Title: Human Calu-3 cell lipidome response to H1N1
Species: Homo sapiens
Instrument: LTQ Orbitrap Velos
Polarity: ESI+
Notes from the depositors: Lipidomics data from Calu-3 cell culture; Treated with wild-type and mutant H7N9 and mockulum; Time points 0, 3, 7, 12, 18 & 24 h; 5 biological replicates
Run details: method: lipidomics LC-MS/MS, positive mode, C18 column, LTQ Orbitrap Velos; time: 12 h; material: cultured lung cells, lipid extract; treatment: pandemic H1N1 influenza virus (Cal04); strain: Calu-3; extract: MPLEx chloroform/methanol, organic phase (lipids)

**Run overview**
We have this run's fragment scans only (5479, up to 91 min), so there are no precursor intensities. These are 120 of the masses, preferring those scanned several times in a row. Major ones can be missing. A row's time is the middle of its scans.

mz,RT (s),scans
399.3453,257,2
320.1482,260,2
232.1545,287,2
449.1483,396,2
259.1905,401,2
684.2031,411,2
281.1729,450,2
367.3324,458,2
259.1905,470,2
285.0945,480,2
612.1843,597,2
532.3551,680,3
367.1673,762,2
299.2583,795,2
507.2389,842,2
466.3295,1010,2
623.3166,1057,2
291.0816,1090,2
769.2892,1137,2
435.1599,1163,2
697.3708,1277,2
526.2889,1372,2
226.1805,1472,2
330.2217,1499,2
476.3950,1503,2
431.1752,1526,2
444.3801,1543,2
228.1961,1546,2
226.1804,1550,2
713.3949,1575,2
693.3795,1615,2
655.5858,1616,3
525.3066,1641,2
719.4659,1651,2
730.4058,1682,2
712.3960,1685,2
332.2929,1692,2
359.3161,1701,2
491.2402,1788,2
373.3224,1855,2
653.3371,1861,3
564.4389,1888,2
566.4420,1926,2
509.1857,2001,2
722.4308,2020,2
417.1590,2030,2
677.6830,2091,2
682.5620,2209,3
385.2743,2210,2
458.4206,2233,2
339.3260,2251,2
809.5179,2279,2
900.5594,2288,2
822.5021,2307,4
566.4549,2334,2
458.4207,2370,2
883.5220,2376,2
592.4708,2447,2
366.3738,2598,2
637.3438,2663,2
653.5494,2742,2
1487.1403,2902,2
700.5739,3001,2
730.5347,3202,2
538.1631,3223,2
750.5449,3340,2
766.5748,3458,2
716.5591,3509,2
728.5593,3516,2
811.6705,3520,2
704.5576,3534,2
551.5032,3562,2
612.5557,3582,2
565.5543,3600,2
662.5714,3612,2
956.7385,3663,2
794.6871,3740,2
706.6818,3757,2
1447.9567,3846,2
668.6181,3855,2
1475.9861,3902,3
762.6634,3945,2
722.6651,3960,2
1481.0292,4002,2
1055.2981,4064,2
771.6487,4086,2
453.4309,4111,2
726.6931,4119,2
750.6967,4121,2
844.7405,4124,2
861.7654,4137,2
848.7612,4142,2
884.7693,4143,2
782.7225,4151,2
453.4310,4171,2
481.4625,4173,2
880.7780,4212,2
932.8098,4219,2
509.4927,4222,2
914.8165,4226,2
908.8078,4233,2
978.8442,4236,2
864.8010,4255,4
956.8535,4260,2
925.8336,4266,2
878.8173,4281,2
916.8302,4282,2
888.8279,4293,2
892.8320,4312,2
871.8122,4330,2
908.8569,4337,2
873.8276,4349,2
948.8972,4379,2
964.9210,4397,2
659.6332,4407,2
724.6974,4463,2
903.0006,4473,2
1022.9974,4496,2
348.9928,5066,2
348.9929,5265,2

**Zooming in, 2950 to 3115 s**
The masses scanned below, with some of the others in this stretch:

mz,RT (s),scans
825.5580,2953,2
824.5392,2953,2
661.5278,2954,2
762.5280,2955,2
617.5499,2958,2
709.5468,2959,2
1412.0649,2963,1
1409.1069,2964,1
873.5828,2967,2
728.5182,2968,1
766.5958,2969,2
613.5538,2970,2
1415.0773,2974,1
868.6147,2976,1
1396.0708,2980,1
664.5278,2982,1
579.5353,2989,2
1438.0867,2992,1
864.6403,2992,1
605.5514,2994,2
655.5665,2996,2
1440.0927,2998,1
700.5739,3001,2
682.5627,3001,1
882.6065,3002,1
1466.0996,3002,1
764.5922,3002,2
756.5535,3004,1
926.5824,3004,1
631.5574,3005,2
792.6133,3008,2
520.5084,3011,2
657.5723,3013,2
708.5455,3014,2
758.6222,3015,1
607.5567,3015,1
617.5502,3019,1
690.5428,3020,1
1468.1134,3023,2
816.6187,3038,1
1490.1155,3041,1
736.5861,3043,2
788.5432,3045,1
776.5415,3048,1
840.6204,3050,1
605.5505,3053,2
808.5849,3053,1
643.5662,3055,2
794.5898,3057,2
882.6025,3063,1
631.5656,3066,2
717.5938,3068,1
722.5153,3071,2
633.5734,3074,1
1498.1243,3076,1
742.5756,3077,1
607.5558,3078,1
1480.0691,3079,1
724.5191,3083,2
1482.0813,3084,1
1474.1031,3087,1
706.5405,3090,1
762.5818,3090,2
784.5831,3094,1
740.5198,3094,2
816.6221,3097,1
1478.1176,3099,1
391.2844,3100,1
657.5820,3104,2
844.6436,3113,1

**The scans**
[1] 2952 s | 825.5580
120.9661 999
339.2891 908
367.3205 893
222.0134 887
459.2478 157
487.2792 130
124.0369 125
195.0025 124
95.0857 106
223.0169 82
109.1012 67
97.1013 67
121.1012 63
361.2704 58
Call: Ion formula probably C44H83NaO10P+. Confidence 0.61. Likely class: Glycerophospholipids.
Peak assignments:
  95.0857 = C7H11+
  97.1013 = C7H13+
  109.1012 = C8H13+
  121.1012 = C9H13+
  195.0025 = C3H9NaO6P+
  361.2704 = C21H38NaO3+
  459.2478 = C21H41NaO7P+

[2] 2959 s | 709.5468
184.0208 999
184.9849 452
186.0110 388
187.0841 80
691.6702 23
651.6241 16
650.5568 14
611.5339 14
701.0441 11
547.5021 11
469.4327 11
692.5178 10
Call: Ranked ion formulas (unconfirmed): C37H78N2O8P+, score 0.47. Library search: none.

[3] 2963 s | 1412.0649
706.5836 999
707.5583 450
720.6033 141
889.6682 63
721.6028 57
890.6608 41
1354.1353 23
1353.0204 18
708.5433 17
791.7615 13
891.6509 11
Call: Ion formula probably C76H153N2O16P2+. Another ion of the same compound would help confirm this. Some main peaks are unassigned, so the spectrum may be mixed.

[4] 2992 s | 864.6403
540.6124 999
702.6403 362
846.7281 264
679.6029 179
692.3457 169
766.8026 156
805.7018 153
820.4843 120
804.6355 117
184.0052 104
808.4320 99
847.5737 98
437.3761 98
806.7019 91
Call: Ion formula probably C46H90NO13+. This scan alone may not settle the call.

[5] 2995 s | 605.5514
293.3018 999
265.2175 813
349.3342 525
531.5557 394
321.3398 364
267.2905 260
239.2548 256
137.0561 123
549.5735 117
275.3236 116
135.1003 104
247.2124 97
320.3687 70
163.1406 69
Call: Ion formula probably C39H73O4+.

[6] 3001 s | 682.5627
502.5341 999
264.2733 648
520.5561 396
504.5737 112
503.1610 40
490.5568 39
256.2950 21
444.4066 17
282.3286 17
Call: Likely inorganic or metal-containing ion. Confidence 0.80.

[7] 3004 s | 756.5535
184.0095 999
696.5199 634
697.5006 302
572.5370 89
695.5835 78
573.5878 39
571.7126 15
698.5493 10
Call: Ion formula probably C42H79NO8P+. This scan alone may not settle the call.

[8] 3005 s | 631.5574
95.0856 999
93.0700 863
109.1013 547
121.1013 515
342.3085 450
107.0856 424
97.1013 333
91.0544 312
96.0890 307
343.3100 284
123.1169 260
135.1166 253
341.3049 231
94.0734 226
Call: Ranked ion formulas (unconfirmed): C43H71N2O+, score 0.74. If right, neutral C43H70N2O, [M+H]+. If C43H71N2O+: assigned ions: 343.3100 C23H39N2+, 135.1166 C10H15+, 123.1169 C9H15+, 121.1013 C9H13+, 109.1013 C8H13+, 107.0856 C8H11+, 97.1013 C7H13+, 95.0856 C7H11+, 93.0700 C7H9+, 91.0544 C7H7+. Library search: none.

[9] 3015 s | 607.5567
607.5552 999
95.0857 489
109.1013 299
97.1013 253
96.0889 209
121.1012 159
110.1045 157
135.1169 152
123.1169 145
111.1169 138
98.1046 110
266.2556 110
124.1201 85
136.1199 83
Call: By mass alone: 135.1169 C10H15+, 123.1169 C9H15+, 121.1012 C9H13+, 111.1169 C8H15+, 109.1013 C8H13+, 97.1013 C7H13+, 95.0857 C7H11+. Formula: undetermined. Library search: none.

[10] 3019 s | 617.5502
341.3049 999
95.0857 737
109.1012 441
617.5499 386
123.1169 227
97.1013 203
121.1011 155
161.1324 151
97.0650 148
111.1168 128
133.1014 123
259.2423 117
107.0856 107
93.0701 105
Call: Ion formula probably C40H73O4+.
Peak assignments:
  93.0701 = C7H9+
  95.0857 = C7H11+
  97.0650 = C6H9O+
  97.1013 = C7H13+
  107.0856 = C8H11+
  109.1012 = C8H13+
  111.1168 = C8H15+
  121.1011 = C9H13+
  123.1169 = C9H15+
  133.1014 = C10H13+
  161.1324 = C12H17+
  259.2423 = C19H31+
  341.3049 = C21H41O3+
  617.5499 = C40H73O4+ precursor

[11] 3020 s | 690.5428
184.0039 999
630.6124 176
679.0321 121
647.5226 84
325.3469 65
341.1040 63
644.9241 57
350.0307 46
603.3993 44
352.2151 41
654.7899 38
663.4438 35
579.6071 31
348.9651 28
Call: Ion formula probably C38H77NO7P+.

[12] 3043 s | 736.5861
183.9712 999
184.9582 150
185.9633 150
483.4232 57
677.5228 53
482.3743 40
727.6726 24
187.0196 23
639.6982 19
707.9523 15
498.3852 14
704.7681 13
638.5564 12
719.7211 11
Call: Ion formula probably C40H83NO8P+. This scan alone may not settle the call. Some main peaks are unassigned, so the spectrum may be mixed.

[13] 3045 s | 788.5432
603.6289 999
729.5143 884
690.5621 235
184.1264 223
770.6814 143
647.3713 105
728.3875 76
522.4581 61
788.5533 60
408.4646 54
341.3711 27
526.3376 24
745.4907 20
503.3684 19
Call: Ion formula probably C42H79NO10P+. Some main peaks are unassigned, so the spectrum may be mixed.

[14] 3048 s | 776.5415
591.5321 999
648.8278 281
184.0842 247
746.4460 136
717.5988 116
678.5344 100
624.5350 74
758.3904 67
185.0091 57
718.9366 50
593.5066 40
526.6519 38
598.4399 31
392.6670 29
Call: phosphatidylserine; PS 35:1; C41H78NO10P; [M+H]+. Only the total of carbons and double bonds is known.
Peak assignments:
  185.0091 = C7H5O6+
  591.5321 = C38H71O4+
  624.5350 = C34H75NO6P+
  678.5344 = C40H72NO7+

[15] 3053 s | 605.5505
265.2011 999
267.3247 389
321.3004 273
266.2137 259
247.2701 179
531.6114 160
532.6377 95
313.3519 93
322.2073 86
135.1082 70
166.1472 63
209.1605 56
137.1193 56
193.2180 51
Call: Composition C39H73O4+; not identified further. This scan alone may not settle the call.

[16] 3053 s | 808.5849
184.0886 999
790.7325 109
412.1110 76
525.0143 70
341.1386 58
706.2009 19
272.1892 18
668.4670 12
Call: Likely formula C46H82NO8P ([M+H]+, ion C46H83NO8P+). Confidence 0.79. Likely class: Glycerophospholipids.
Peak assignments:
  341.1386 = C20H21O5+

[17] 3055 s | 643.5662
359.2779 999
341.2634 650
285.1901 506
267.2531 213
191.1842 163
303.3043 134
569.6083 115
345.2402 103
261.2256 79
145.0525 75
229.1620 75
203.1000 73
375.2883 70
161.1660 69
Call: Ion formula probably C42H75O4+. This scan alone may not settle the call.

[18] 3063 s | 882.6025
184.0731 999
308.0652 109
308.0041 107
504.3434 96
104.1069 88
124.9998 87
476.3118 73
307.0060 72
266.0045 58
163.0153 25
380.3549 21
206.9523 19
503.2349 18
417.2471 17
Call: Fragments are those of a phosphatidylcholine. Mass fits PC 44:10, C52H84NO8P, as [M+H]+.
Peak assignments:
  104.1069 = C5H14NO+
  124.9998 = C2H6O4P+
  184.0731 = C5H15NO4P+
  308.0652 = C11H17O8P+•
  476.3118 = C24H47NO6P+
  504.3434 = C26H51NO6P+

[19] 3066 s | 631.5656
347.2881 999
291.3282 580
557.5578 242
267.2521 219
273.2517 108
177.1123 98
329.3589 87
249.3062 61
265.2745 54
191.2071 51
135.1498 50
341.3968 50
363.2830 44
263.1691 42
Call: Ion formula probably C41H75O4+.

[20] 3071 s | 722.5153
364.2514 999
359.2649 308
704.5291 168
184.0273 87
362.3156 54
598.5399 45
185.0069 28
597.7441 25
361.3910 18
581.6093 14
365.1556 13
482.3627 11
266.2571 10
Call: Ion formula probably C41H73NO7P+. Confidence 0.88. Likely class: Glycerophospholipids. This scan alone may not settle the call.

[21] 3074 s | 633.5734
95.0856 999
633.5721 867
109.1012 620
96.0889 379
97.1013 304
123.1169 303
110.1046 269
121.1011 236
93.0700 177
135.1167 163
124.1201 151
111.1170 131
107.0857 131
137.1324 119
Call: By mass alone: 137.1324 C10H17+, 135.1167 C10H15+, 123.1169 C9H15+, 121.1011 C9H13+, 111.1170 C8H15+, 109.1012 C8H13+, 107.0857 C8H11+, 97.1013 C7H13+, 95.0856 C7H11+, 93.0700 C7H9+. Formula: undetermined. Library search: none.

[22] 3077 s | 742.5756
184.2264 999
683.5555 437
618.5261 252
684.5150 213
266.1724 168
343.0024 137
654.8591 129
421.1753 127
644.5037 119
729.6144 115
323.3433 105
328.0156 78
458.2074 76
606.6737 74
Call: Ion formula probably C42H81NO7P+. This scan alone may not settle the call.

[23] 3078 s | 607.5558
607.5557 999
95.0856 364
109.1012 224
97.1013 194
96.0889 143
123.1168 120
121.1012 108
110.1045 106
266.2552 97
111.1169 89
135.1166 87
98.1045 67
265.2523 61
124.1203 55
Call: By mass alone: 135.1166 C10H15+, 123.1168 C9H15+, 121.1012 C9H13+, 111.1169 C8H15+, 109.1012 C8H13+, 97.1013 C7H13+, 95.0856 C7H11+. Formula: undetermined. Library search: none.

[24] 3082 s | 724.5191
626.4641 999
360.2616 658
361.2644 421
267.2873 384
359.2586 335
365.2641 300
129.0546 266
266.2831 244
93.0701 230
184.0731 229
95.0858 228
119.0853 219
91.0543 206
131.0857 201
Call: Ion formula probably C41H73NO7P+. The selected precursor is its M+2 isotope peak. Confidence 0.79.

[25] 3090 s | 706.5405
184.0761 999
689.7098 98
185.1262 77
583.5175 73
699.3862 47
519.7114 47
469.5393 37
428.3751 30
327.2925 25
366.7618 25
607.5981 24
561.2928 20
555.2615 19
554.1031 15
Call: Probably PC 30:0, C38H76NO8P, as [M+H]+. Confidence 0.76.
Peak assignments:
  184.0761 = C12H10NO+

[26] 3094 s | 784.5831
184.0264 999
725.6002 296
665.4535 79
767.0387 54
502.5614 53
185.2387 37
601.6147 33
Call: A weak lead: PC 34:0, C42H84NO8P, [M+Na]+. Confidence 0.55.

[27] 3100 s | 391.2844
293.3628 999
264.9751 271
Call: Ion formula probably C24H39O4+. This scan alone may not settle the call.

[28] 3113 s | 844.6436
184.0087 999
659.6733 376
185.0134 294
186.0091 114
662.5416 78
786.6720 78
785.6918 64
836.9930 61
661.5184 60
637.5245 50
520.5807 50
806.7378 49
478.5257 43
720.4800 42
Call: Ion formula probably C47H91NO9P+. This scan alone may not settle the call.

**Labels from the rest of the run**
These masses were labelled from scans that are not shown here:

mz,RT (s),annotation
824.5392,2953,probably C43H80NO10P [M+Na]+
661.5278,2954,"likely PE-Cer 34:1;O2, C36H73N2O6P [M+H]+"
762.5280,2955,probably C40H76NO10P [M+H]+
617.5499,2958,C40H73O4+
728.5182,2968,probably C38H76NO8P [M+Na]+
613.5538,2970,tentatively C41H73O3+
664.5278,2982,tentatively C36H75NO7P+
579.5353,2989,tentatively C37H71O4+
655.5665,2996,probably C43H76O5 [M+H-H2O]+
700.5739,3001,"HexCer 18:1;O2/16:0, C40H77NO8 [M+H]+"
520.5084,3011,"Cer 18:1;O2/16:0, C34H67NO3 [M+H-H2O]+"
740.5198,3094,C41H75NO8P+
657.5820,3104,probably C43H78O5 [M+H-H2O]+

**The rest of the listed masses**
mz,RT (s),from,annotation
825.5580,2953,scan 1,tentatively C44H83NaO10P+
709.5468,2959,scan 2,not assigned
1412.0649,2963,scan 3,tentatively C76H153N2O16P2+ (the spectrum may be mixed)
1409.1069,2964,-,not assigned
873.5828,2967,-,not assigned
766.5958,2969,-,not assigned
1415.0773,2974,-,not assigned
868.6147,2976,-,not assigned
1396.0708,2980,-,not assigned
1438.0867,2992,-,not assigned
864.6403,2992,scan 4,tentatively C46H90NO13+
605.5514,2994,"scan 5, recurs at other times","tentatively C39H73O4+ (perhaps background, or a peak's tail)"
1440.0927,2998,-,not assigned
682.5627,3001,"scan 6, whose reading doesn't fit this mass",not assigned
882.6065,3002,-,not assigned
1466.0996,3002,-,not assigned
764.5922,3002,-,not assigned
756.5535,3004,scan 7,tentatively C42H79NO8P+
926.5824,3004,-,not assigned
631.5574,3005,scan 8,not assigned
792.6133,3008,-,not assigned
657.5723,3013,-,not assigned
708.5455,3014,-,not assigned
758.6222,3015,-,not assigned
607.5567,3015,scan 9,not assigned
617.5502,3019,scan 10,tentatively C40H73O4+
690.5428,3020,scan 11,tentatively C38H77NO7P+
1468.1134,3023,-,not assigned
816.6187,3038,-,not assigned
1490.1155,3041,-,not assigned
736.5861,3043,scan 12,tentatively C40H83NO8P+ (the spectrum may be mixed)
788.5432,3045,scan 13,tentatively C42H79NO10P+ (the spectrum may be mixed)
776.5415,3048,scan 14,"PS 35:1, C41H78NO10P [M+H]+"
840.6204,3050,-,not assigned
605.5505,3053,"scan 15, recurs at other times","probably C39H73O4+ (perhaps background, or a peak's tail)"
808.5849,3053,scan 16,probably C46H82NO8P [M+H]+
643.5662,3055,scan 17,tentatively C42H75O4+
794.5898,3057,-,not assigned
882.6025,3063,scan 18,"PC 44:10, C52H84NO8P [M+H]+"
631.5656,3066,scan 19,tentatively C41H75O4+
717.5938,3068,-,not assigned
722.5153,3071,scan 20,tentatively C41H73NO7P+
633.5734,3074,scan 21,not assigned
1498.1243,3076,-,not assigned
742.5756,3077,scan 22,tentatively C42H81NO7P+
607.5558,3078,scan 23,not assigned
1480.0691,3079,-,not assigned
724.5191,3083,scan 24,perhaps an isotope peak of C41H73NO7P+
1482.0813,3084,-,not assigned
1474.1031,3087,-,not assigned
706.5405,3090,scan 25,"likely PC 30:0, C38H76NO8P [M+H]+"
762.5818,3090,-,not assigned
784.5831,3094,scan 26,"tentatively PC 34:0, C42H84NO8P [M+Na]+"
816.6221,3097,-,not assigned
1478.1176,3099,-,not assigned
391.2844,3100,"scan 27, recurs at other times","tentatively C24H39O4+ (perhaps background, or a peak's tail)"
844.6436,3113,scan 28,tentatively C47H91NO9P+